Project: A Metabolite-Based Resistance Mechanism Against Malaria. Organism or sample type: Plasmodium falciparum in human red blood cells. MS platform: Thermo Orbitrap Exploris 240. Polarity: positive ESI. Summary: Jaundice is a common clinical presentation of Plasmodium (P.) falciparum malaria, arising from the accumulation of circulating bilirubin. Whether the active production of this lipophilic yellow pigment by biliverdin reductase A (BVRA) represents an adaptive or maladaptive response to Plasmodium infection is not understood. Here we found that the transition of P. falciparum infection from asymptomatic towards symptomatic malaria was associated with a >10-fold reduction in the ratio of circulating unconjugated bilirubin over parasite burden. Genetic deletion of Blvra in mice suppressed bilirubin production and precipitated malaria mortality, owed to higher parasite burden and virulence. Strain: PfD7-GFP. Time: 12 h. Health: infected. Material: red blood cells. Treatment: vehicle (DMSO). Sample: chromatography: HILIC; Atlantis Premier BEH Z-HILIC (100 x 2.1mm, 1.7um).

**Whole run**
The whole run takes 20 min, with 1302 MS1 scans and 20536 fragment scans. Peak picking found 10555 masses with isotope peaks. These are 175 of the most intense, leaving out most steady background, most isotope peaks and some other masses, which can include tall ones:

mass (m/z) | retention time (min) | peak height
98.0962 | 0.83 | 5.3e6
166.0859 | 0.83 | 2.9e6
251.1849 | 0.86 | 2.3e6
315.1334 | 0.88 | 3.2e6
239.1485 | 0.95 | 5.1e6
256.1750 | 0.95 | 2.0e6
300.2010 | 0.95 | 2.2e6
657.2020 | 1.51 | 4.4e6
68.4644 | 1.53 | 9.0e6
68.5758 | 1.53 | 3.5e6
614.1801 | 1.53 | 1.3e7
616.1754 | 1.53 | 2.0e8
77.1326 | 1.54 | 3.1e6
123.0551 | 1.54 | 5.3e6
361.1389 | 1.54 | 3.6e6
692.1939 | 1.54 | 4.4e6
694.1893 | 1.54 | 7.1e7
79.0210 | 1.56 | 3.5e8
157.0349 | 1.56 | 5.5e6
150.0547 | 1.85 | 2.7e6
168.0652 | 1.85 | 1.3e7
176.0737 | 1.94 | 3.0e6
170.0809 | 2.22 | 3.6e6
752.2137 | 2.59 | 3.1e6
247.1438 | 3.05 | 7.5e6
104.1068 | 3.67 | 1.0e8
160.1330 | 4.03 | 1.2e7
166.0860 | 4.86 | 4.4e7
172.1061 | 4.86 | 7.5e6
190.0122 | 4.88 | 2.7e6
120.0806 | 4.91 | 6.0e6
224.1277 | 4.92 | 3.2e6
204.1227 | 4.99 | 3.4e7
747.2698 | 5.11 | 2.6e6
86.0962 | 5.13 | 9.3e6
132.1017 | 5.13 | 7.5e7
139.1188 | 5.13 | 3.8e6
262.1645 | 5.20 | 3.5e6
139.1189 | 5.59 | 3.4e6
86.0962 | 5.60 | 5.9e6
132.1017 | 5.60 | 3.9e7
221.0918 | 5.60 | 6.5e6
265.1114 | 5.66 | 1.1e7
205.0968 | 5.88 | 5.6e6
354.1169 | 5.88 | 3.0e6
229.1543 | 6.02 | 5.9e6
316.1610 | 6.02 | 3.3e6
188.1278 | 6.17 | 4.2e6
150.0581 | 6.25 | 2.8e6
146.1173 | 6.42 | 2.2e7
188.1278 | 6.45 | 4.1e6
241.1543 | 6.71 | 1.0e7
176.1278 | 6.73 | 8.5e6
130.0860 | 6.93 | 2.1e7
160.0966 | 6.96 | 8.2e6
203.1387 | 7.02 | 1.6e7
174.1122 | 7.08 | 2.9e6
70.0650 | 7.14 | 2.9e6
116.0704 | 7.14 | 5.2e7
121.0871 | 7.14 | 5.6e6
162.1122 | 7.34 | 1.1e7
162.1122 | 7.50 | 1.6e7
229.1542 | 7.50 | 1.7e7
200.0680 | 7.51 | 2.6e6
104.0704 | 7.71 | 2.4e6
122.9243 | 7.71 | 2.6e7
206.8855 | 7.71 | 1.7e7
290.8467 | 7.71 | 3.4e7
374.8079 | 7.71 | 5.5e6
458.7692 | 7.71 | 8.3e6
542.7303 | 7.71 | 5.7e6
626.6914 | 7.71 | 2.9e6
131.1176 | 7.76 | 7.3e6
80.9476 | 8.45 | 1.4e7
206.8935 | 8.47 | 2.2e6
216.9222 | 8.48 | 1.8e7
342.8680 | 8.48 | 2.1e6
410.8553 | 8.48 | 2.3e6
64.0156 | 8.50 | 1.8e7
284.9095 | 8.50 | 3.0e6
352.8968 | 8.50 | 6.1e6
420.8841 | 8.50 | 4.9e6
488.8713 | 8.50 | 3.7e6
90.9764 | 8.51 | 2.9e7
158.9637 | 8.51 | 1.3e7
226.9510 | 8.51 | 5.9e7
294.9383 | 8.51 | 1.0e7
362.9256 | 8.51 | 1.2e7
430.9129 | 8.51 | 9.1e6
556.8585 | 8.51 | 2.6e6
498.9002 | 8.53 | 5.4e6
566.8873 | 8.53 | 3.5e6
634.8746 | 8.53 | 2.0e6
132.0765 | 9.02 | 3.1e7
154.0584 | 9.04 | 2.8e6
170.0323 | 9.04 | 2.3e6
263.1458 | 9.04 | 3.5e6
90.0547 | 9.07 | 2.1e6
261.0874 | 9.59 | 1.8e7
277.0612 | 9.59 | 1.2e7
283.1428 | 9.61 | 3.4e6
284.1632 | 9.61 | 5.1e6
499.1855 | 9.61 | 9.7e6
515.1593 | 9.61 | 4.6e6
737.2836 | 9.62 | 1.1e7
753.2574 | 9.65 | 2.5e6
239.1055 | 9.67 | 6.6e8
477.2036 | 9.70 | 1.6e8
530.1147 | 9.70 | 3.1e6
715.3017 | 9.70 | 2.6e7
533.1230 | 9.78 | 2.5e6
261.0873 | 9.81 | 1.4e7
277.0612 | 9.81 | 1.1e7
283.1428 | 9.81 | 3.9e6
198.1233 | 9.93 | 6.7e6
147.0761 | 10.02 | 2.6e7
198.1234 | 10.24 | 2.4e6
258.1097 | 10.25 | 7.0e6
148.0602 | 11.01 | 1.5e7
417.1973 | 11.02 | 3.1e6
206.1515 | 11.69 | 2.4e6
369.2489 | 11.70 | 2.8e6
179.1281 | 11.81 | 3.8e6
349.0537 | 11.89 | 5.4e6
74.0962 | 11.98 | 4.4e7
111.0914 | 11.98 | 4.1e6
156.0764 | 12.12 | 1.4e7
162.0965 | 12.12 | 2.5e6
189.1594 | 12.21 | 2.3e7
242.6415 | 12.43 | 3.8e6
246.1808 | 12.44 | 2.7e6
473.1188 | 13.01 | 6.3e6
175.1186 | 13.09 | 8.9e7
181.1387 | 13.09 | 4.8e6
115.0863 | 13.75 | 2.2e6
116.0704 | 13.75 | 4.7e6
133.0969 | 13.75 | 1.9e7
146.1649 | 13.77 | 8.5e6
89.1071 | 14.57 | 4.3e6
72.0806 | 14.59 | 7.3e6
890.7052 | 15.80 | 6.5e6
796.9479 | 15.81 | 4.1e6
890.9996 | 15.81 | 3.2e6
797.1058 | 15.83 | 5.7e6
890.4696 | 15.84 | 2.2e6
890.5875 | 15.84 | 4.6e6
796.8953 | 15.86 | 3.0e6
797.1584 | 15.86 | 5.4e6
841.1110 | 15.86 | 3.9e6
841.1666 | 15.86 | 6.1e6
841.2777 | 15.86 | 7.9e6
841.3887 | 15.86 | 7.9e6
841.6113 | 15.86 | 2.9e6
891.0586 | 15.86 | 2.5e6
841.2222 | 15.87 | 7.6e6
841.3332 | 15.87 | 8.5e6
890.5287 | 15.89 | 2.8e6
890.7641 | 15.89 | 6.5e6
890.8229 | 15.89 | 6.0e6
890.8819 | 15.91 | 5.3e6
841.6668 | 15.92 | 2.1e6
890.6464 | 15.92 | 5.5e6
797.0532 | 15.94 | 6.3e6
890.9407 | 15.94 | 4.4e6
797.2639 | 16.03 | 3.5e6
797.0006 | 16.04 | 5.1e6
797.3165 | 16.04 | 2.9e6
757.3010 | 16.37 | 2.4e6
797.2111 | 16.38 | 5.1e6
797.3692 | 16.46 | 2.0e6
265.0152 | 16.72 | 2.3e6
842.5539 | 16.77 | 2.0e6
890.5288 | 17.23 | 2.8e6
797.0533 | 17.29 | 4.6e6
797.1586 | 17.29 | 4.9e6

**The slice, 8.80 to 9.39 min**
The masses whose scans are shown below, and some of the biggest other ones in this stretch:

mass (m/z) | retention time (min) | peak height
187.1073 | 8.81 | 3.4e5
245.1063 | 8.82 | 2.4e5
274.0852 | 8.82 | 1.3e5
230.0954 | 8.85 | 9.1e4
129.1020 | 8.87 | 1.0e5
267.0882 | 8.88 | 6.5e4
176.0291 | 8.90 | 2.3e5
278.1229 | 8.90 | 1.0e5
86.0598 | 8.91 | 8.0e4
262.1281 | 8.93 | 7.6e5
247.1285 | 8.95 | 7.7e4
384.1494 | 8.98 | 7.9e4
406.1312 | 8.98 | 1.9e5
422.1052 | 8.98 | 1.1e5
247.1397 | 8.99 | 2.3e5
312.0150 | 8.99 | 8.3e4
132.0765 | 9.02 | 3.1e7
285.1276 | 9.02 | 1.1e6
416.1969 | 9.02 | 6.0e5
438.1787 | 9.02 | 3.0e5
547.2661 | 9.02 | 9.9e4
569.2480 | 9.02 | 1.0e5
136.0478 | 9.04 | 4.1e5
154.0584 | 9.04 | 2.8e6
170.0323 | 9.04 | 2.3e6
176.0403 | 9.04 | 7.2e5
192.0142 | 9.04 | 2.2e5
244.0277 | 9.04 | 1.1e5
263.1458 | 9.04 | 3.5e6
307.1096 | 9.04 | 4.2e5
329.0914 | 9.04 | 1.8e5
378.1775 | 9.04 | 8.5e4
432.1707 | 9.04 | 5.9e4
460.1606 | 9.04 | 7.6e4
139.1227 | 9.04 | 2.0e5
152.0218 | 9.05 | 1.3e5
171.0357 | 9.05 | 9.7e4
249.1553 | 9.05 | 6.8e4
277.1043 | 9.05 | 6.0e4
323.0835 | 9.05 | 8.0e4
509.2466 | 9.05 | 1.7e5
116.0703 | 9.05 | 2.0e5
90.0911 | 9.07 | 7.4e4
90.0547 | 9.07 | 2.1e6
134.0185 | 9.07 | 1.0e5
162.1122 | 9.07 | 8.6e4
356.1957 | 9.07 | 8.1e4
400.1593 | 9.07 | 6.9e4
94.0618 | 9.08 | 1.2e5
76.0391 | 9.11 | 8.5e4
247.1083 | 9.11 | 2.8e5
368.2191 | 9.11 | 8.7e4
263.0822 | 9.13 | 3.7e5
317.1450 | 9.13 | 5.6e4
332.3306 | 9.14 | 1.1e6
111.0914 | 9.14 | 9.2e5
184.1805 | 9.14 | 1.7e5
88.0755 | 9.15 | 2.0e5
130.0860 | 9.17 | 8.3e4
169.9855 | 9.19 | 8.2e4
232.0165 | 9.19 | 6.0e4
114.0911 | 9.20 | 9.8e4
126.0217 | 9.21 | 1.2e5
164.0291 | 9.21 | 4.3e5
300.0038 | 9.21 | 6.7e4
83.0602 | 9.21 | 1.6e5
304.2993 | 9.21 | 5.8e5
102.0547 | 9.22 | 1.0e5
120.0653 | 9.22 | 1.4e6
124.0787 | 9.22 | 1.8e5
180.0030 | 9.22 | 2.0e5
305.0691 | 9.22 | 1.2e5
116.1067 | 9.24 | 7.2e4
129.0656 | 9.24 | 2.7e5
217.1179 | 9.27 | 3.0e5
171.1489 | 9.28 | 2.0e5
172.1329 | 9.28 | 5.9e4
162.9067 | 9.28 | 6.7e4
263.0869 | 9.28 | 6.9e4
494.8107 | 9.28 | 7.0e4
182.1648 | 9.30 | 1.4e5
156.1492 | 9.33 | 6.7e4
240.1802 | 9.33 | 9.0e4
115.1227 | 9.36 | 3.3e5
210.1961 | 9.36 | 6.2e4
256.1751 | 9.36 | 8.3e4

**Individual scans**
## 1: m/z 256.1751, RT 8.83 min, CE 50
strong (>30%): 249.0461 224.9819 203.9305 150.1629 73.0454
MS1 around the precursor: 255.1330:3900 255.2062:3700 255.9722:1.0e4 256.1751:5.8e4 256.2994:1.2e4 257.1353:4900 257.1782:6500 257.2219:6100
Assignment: Composition C10H26NO6+; not identified further. This ion alone may not settle the call. Much of the strong signal is not assigned to this ion.

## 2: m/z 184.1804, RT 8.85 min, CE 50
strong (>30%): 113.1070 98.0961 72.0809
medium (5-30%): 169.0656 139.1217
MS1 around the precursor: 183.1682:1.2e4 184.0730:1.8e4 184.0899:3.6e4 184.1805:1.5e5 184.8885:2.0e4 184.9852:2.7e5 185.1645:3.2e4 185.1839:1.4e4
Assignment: Likely formula C10H21N3 ([M+H]+, ion C10H22N3+).
Peak formulas, by exact mass: m/z 113.1070 C6H13N2+; m/z 98.0961 C6H12N+; m/z 72.0809 C4H10N+

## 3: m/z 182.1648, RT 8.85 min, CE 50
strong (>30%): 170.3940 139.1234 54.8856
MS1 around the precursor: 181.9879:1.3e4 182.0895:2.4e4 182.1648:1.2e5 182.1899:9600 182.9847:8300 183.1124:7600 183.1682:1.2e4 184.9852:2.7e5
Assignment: Composition C10H20N3+; not identified further. This scan alone may not settle the call.
Peak formulas, by exact mass: m/z 139.1234 C8H15N2+

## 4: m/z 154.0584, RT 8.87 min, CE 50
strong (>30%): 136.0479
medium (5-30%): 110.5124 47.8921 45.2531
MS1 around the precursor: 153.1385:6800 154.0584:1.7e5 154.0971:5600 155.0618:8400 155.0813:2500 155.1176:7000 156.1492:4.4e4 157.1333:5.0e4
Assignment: Composition C4H9N3NaO2+; not identified further. This scan alone may not settle the call.
Chance of each structure for C4H9N3O2 [M+Na]+: Creatine, CN(CC(=O)O)C(=N)N, p=0.14; 3-Guanidinopropionic acid, NC(N)=NCCC(=O)O, p=0.04; none of these, p=0.82
Peak formulas, by exact mass: m/z 136.0479 C4H7N3NaO+

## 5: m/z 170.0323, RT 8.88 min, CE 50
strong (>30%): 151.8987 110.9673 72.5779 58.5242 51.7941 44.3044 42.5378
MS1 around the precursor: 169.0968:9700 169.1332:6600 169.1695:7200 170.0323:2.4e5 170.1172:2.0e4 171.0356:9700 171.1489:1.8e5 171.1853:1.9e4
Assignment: Elutes with scan 4, and together they fit one molecule, C4H9N3O2, as [M+Na]+ there and [M+K]+ here. The ion is then C4H9KN3O2+.

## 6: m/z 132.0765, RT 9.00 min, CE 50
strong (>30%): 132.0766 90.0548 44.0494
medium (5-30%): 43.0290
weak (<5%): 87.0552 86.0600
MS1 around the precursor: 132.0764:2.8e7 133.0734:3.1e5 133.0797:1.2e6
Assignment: Elutes with scan 4, and the two masses fit one molecule, C4H9N3O2, as [M+Na]+ there and [M+H]+ here. Level 2: Creatine | C4H9N3O2 | [M+H]+ | CN(CC(=O)O)C(=N)N. Class: Carboxylic acids and derivatives.
Peak formulas, by exact mass: m/z 132.0766 precursor; m/z 90.0548 C3H8NO2+; m/z 87.0552 C3H7N2O+; m/z 44.0494 C2H6N+

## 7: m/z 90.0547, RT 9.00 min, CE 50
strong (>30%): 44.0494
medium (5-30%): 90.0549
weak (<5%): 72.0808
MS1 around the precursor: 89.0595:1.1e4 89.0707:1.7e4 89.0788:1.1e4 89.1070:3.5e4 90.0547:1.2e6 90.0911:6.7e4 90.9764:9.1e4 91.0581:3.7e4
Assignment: Appears at about the same time as scan 6, which has this ion among its fragments, so it may be a piece broken off in the ion source. Going by this scan only: Composition C3H8NO2+; not identified further. Possibly formed in the source.
Peak formulas, by exact mass: m/z 90.0549 precursor; m/z 44.0494 C2H6N+

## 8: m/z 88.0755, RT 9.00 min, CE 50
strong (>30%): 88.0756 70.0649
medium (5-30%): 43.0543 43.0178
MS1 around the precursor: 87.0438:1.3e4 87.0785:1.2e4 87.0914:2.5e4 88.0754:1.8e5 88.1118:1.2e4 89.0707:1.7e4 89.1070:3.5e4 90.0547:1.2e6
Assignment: Likely formula C4H9NO ([M+H]+, ion C4H10NO+).
Chance of each structure for C4H9NO [M+H]+: 3-aminobutan-2-one, CC(=O)C(C)N, p=0.19; none of these, p=0.81
Peak formulas, by exact mass: m/z 88.0756 precursor; m/z 70.0649 C4H8N+; m/z 43.0543 C3H7+; m/z 43.0178 C2H3O+

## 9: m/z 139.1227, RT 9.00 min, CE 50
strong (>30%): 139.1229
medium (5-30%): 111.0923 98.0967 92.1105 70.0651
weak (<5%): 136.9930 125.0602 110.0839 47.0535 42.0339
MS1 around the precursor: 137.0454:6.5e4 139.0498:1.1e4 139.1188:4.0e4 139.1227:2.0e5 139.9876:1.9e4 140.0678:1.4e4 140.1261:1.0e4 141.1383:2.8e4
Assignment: Composition C8H15N2+; not identified further.
Peak formulas, by exact mass: m/z 139.1229 precursor; m/z 111.0923 C6H11N2+; m/z 98.0967 C6H12N+; m/z 70.0651 C4H8N+; m/z 42.0339 C2H4N+

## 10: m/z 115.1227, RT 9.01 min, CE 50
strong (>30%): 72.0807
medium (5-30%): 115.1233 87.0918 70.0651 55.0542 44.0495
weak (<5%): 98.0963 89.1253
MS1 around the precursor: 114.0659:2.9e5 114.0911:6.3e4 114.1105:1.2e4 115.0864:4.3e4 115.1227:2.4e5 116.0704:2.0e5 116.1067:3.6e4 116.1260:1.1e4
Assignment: Likely formula C6H14N2 ([M+H]+, ion C6H15N2+).
Chance of each structure for C6H14N2 [M+H]+: 2,4,5-trimethylimidazolidine, CC1NC(C)C(C)N1, p=0.05; 2-methyl-1,3-diazepane, CC1NCCCCN1, p=0.04; N'-ethenylbutane-1,4-diamine, C=CNCCCCN, p=0.04; 2-(aziridin-1-yl)-2-methylpropan-1-amine, CC(C)(CN)N1CC1, p=0.03; none of these, p=0.84
Peak formulas, by exact mass: m/z 115.1233 precursor; m/z 87.0918 C4H11N2+; m/z 72.0807 C4H10N+; m/z 70.0651 C4H8N+; m/z 55.0542 C4H7+; m/z 44.0495 C2H6N+

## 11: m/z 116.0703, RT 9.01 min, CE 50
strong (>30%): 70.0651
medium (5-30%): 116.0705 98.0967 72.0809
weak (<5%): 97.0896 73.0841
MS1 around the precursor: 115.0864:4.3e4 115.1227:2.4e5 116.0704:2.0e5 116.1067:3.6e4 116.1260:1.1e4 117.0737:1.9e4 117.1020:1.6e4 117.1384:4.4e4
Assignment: Composition C5H10NO2+; not identified further. Possibly formed in the source.
Peak formulas, by exact mass: m/z 116.0705 precursor; m/z 72.0809 C4H10N+; m/z 70.0651 C4H8N+

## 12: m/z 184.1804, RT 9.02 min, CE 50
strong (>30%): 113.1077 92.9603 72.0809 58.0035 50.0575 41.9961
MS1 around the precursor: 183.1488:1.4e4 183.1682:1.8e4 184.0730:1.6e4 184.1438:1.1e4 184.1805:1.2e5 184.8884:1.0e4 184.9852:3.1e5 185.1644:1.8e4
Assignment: Composition C10H22N3+; not identified further.
Peak formulas, by exact mass: m/z 113.1077 C6H13N2+; m/z 72.0809 C4H10N+

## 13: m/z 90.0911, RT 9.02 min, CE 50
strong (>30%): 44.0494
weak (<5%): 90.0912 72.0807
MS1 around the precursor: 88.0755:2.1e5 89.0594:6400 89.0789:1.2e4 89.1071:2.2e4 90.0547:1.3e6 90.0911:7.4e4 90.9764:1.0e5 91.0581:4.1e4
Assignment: Likely formula C4H11NO ([M+H]+, ion C4H12NO+). Likely class: Organonitrogen compounds.
Chance of each structure for C4H11NO [M+H]+: Dimethylethanolamine, CN(C)CCO, p=0.40; 2-(ethylamino)ethanol, CCNCCO, p=0.12; 3-(methylamino)propan-1-ol, CNCCCO, p=0.04; none of these, p=0.44
Peak formulas, by exact mass: m/z 90.0912 precursor; m/z 72.0807 C4H10N+; m/z 44.0494 C2H6N+

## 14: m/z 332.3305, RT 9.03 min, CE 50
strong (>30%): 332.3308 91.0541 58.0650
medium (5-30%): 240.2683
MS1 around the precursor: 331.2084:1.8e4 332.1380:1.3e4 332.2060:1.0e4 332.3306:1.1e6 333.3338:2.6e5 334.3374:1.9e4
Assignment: Composition C23H42N+; not identified further. Likely class: Benzene and substituted derivatives.
Peak formulas, by exact mass: m/z 332.3308 precursor; m/z 240.2683 C16H34N+; m/z 91.0541 C7H7+; m/z 58.0650 C3H8N+

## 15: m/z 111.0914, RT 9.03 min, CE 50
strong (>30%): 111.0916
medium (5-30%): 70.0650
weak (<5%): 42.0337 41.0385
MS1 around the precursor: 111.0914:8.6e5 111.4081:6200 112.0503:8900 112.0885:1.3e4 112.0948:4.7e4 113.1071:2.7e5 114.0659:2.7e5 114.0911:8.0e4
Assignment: Composition C6H11N2+; not identified further.
Peak formulas, by exact mass: m/z 111.0916 precursor; m/z 70.0650 C4H8N+; m/z 42.0337 C2H4N+

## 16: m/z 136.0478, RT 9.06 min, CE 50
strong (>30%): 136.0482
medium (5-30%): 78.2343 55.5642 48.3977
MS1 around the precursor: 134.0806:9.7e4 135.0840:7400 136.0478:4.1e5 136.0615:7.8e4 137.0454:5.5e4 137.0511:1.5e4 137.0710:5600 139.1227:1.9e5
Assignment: Comes out with scan 4, whose fragments include this mass, so it may be a piece broken off in the ion source. From this scan alone: Composition C4H7N3NaO+; not identified further. This ion alone may not settle the call.

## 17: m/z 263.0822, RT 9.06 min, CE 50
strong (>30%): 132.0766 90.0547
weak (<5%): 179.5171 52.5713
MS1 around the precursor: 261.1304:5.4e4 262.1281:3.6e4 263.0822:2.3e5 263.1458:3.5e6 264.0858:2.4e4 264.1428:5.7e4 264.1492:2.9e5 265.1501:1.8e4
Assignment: Best ion formula, uncertain: C8H20KN2O3S+. This ion alone may not settle the call. The spectrum may be mixed.

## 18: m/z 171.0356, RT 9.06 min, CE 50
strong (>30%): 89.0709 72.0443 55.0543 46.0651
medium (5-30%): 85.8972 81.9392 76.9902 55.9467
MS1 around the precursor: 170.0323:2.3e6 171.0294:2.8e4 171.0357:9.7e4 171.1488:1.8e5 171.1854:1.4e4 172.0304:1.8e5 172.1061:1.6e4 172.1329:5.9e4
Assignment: By mass alone: 72.0443 C3H6NO+. The spectrum may be mixed.

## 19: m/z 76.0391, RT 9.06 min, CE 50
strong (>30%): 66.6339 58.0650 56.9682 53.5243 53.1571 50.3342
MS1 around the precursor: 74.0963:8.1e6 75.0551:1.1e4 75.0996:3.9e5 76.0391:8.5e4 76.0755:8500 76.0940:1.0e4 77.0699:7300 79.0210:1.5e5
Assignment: Best ion formula, uncertain: C2H6NO2+. This scan alone may not settle the call. Much of the strong signal is not assigned to this ion.

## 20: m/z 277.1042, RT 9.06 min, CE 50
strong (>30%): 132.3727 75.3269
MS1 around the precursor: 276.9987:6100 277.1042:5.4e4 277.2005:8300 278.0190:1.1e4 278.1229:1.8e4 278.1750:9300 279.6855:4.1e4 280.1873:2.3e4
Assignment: Best ion formula, uncertain: C10H22KO6+. This ion alone may not settle the call. Much of the strong signal is not assigned to this ion.

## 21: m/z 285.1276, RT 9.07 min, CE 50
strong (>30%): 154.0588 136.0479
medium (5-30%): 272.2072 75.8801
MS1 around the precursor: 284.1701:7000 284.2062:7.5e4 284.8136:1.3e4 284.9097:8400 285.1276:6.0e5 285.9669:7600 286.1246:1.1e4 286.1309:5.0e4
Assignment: Appears at about the same time as scan 6, and the two masses fit one molecule, C4H9N3O2, as [M+H]+ there and [2M+Na]+ here. So this ion is probably C8H18N6NaO4+.
Peak formulas, by exact mass: m/z 154.0588 C4H9N3NaO2+; m/z 136.0479 C4H7N3NaO+

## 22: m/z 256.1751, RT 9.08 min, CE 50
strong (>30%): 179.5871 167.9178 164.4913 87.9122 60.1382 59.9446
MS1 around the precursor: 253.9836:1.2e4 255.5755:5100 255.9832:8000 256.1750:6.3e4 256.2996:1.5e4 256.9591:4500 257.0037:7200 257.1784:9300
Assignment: Composition C10H26NO6+; not identified further. This ion alone may not settle the call. Much of the strong signal is not assigned to this ion.

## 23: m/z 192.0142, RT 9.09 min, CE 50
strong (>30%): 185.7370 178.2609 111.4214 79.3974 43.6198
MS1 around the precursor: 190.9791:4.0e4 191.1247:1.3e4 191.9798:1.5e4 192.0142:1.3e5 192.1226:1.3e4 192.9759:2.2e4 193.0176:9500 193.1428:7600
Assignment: Best ion formula, uncertain: C4H8KN3NaO2+. This ion alone may not settle the call. Much of the strong signal is not assigned to this ion.

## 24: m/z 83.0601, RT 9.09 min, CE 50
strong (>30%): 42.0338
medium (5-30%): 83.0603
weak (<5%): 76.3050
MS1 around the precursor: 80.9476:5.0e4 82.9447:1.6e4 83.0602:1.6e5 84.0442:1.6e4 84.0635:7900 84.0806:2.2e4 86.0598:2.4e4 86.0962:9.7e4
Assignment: Composition C4H7N2+; not identified further. This scan alone may not settle the call.
Peak formulas, by exact mass: m/z 83.0603 precursor; m/z 42.0338 C2H4N+

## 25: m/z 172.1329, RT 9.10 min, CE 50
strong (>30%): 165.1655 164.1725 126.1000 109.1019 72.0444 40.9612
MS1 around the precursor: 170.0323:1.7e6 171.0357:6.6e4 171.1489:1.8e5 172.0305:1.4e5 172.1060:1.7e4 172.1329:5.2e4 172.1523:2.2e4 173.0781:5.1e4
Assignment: Likely formula C9H17NO2 ([M+H]+, ion C9H18NO2+). Much of the strong signal is not assigned to this ion. The spectrum may be mixed.

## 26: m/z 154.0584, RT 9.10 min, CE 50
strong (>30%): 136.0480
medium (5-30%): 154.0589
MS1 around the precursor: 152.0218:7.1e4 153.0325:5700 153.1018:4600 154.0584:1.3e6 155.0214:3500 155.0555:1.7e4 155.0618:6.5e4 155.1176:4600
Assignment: Elutes with scan 6, and together they fit one molecule, C4H9N3O2, as [M+H]+ there and [M+Na]+ here. That would make the ion C4H9N3NaO2+.
Chance of each structure for C4H9N3O2 [M+Na]+: Creatine, CN(CC(=O)O)C(=N)N, p=0.32; none of these, p=0.68
Peak formulas, by exact mass: m/z 154.0589 precursor; m/z 136.0480 C4H7N3NaO+

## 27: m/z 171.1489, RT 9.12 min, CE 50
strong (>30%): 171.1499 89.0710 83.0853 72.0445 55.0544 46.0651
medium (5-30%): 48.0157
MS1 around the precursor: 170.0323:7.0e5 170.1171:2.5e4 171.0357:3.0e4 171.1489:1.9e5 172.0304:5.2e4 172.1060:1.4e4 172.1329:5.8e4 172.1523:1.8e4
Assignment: Best structure, with high confidence: 3-Cyclohexyl-1,1-dimethylurea, CN(C)C(=O)NC1CCCCC1 (C9H18N2O, [M+H]+). Likely class: Organic carbonic acids and derivatives.
Chance of each structure for C9H18N2O [M+H]+: 3-Cyclohexyl-1,1-dimethylurea, CN(C)C(=O)NC1CCCCC1, p=0.92; none of these, p=0.08
Peak formulas, by exact mass: m/z 171.1499 precursor; m/z 89.0710 C3H9N2O+; m/z 83.0853 C6H11+ from *C1CCCCC1; m/z 72.0445 C3H6NO+; m/z 55.0544 C4H7+; m/z 46.0651 C2H8N+

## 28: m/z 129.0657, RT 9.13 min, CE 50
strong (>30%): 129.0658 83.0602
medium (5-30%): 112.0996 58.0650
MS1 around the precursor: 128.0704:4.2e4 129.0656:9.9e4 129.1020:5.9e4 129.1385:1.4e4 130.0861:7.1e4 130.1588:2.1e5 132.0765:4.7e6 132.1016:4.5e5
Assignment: Likely formula C5H8N2O2 ([M+H]+, ion C5H9N2O2+). Likely class: Carboxylic acids and derivatives.
Peak formulas, by exact mass: m/z 129.0658 precursor; m/z 83.0602 C4H7N2+; m/z 58.0650 C3H8N+

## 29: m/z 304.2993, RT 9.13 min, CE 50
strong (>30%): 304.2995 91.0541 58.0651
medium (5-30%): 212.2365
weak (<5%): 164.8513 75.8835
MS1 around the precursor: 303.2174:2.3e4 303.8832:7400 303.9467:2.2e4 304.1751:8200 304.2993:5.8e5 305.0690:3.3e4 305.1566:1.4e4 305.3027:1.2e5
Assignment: Benzododecinium, CCCCCCCCCCCC[N+](C)(C)Cc1ccccc1 or a close isomer (C21H38N, [M]+).
Peak formulas, by exact mass: m/z 304.2995 precursor; m/z 212.2365 C14H30N+; m/z 91.0541 C7H7+; m/z 58.0651 C3H8N+

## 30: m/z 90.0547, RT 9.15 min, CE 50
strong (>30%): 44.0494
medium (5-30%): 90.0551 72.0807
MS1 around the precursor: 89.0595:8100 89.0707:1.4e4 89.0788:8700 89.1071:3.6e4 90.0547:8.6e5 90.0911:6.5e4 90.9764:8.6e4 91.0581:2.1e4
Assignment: Appears at about the same time as scan 6, which has this ion among its fragments, so it may be a piece broken off in the ion source. From this scan alone: Composition C3H8NO2+; not identified further. Likely class: Carboxylic acids and derivatives. Possibly formed in the source.
Peak formulas, by exact mass: m/z 90.0551 precursor; m/z 44.0494 C2H6N+

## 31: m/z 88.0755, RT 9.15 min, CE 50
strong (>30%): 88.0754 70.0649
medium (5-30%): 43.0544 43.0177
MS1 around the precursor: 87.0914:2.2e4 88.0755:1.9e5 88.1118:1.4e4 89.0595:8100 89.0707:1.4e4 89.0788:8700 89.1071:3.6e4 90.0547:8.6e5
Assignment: Likely formula C4H9NO ([M+H]+, ion C4H10NO+).
Peak formulas, by exact mass: m/z 88.0754 precursor; m/z 70.0649 C4H8N+; m/z 43.0544 C3H7+; m/z 43.0177 C2H3O+

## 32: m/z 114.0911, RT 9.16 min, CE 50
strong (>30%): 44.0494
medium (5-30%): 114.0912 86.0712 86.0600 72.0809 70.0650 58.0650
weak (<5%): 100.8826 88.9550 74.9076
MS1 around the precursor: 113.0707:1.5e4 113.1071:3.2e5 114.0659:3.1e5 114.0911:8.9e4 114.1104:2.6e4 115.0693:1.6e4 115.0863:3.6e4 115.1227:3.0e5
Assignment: Composition C6H12NO+; not identified further.
Peak formulas, by exact mass: m/z 114.0912 precursor; m/z 86.0600 C4H8NO+; m/z 72.0809 C4H10N+; m/z 70.0650 C4H8N+; m/z 58.0650 C3H8N+; m/z 44.0494 C2H6N+

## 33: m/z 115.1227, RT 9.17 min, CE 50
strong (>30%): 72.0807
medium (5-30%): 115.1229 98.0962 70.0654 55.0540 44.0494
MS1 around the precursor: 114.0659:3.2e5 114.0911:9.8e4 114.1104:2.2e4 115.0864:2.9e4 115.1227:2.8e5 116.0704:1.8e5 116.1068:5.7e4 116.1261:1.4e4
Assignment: Likely formula C6H14N2 ([M+H]+, ion C6H15N2+).
Chance of each structure for C6H14N2 [M+H]+: 2,4,5-trimethylimidazolidine, CC1NC(C)C(C)N1, p=0.05; 2-methyl-1,3-diazepane, CC1NCCCCN1, p=0.04; N'-ethenylbutane-1,4-diamine, C=CNCCCCN, p=0.04; 2-(aziridin-1-yl)-2-methylpropan-1-amine, CC(C)(CN)N1CC1, p=0.03; none of these, p=0.84
Peak formulas, by exact mass: m/z 115.1229 precursor; m/z 98.0962 C6H12N+; m/z 72.0807 C4H10N+; m/z 70.0654 C4H8N+; m/z 55.0540 C4H7+; m/z 44.0494 C2H6N+

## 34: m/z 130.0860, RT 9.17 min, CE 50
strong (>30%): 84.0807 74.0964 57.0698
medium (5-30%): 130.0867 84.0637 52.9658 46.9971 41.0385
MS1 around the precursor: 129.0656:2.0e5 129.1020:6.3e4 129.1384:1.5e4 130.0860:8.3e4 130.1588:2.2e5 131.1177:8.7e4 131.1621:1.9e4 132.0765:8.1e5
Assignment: Likely formula C6H11NO2 ([M+H]+, ion C6H12NO2+).
Chance of each structure for C6H11NO2 [M+H]+: Pipecolic acid, O=C(O)C1CCCCN1, p=0.21; 2-imino-4-methylpentanoic acid, CC(C)CC(=N)C(=O)O, p=0.03; none of these, p=0.76
Peak formulas, by exact mass: m/z 130.0867 precursor; m/z 84.0807 C5H10N+; m/z 74.0964 C4H12N+; m/z 57.0698 C4H9+; m/z 41.0385 C3H5+

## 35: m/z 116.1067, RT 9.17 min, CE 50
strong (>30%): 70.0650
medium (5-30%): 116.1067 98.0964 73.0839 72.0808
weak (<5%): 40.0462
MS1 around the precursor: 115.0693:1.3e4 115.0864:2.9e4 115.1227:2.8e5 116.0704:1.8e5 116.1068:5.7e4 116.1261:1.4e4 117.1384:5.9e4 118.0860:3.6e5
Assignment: Composition C6H14NO+; not identified further.
Peak formulas, by exact mass: m/z 116.1067 precursor; m/z 98.0964 C6H12N+; m/z 72.0808 C4H10N+; m/z 70.0650 C4H8N+

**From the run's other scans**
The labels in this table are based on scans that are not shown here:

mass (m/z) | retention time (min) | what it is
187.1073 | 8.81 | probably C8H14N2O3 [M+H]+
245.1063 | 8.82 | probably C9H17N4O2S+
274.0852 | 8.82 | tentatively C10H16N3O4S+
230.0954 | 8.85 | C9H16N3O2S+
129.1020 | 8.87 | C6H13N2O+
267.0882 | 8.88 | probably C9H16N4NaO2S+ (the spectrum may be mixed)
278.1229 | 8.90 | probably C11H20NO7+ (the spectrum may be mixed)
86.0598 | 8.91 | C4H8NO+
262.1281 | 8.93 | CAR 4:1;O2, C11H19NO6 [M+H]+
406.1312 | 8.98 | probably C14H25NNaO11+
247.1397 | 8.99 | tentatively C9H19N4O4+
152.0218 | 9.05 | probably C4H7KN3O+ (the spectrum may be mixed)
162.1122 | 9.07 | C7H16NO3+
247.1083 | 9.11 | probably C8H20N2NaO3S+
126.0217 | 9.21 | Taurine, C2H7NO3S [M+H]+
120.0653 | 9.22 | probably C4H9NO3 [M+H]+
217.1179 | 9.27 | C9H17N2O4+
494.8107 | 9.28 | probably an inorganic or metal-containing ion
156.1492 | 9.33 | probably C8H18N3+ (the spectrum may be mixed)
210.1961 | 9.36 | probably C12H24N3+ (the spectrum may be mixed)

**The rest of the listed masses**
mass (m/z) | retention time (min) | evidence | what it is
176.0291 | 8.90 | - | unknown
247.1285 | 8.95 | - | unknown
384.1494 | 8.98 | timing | probably [M+H]+ of the molecule that gives 406.1312 (C14H25NO11)
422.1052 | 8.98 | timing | probably [M+K]+ of the molecule that gives 406.1312 (C14H25NO11)
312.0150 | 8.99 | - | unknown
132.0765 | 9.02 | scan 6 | putatively Creatine, C4H9N3O2 [M+H]+
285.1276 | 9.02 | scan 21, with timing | probably [2M+Na]+ of the molecule that gives 132.0765 (putatively Creatine)
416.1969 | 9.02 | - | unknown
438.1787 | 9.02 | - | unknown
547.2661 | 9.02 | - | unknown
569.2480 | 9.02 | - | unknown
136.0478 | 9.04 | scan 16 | probably C4H7N3NaO+
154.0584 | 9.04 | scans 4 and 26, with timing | probably [M+Na]+ of the molecule that gives 132.0765 (putatively Creatine)
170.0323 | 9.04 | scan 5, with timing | probably [M+K]+ of the molecule that gives 132.0765 (putatively Creatine)
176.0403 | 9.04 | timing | probably [M+2Na-H]+ of the molecule that gives 132.0765 (putatively Creatine)
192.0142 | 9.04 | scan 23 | tentatively C4H8KN3NaO2+ (the spectrum may be mixed)
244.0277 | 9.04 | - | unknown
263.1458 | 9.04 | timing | probably [2M+H]+ of the molecule that gives 132.0765 (putatively Creatine)
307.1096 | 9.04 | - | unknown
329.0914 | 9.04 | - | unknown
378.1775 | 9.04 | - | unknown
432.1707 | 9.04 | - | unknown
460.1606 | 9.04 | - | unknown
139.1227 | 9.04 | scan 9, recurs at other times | C8H15N2+ (perhaps background, or a peak's tail)
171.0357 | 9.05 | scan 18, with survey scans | probably an isotope peak of 170.0323
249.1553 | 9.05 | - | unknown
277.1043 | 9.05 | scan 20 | tentatively C10H22KO6+ (the spectrum may be mixed)
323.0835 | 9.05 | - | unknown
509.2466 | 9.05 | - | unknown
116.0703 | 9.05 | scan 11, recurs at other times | C5H10NO2+ (perhaps background, or a peak's tail)
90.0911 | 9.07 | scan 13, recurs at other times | probably C4H11NO [M+H]+ (perhaps background, or a peak's tail)
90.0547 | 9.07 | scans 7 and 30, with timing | C3H8NO2+, probably an in-source fragment of the molecule that gives 132.0765 (putatively Creatine)
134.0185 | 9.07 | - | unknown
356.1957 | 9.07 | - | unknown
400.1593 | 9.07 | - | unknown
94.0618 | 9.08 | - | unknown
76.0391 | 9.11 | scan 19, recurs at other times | tentatively C2H6NO2+ (the spectrum may be mixed) (perhaps background, or a peak's tail)
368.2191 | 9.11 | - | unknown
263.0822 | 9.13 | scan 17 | tentatively C8H20KN2O3S+ (the spectrum may be mixed)
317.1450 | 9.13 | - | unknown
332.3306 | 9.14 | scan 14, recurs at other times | C23H42N+ (perhaps background, or a peak's tail)
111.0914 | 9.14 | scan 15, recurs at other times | C6H11N2+ (perhaps background, or a peak's tail)
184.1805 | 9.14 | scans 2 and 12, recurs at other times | probably C10H21N3 [M+H]+ (perhaps background, or a peak's tail)
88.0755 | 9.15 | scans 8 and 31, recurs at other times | probably C4H9NO [M+H]+ (perhaps background, or a peak's tail)
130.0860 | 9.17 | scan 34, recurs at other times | probably C6H11NO2 [M+H]+ (perhaps background, or a peak's tail)
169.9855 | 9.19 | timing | probably [M+2Na-H]+ of the molecule that gives 126.0217 (Taurine)
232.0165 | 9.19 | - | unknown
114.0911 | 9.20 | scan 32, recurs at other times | C6H12NO+ (perhaps background, or a peak's tail)
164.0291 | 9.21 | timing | probably [M+2Na-H]+ of the molecule that gives 120.0653 (C4H9NO3)
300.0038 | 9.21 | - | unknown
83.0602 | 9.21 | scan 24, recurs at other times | probably C4H7N2+ (perhaps background, or a peak's tail)
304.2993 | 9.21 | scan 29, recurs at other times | Benzododecinium or an isomer, C21H38N [M]+, usually a lab contaminant (perhaps background, or a peak's tail)
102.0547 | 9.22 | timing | probably [M+H-H2O]+ of the molecule that gives 120.0653 (C4H9NO3)
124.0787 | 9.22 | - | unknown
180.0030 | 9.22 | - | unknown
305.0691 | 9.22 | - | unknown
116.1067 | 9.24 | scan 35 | C6H14NO+
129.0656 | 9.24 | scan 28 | probably C5H8N2O2 [M+H]+
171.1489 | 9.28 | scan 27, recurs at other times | 3-Cyclohexyl-1,1-dimethylurea, C9H18N2O [M+H]+ (perhaps background, or a peak's tail)
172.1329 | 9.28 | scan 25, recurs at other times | probably C9H17NO2 [M+H]+ (the spectrum may be mixed) (perhaps background, or a peak's tail)
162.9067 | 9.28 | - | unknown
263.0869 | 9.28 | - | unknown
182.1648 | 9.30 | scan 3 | probably C10H20N3+
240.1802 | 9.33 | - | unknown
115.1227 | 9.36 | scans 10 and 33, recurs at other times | probably C6H14N2 [M+H]+ (perhaps background, or a peak's tail)
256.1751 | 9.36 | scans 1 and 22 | probably C10H26NO6+ (the spectrum may be mixed)

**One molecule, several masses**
- At 8.98 min, 3 masses probably come from one molecule, C14H25NO11: 406.1312 [M+Na]+, 384.1494 [M+H]+ and 422.1052 [M+K]+.
- At 9.02 min, 7 masses probably come from one molecule, putatively Creatine (C4H9N3O2): 132.0765 [M+H]+, 154.0584 [M+Na]+, 170.0323 [M+K]+, 176.0403 [M+2Na-H]+, 263.1458 [2M+H]+, 285.1276 [2M+Na]+ and 90.0547 fragment.
- At 9.21 min, 2 masses probably come from one molecule, Taurine (C2H7NO3S): 126.0217 [M+H]+ and 169.9855 [M+2Na-H]+.
- At 9.22 min, 3 masses probably come from one molecule, C4H9NO3: 120.0653 [M+H]+, 102.0547 [M+H-H2O]+ and 164.0291 [M+2Na-H]+.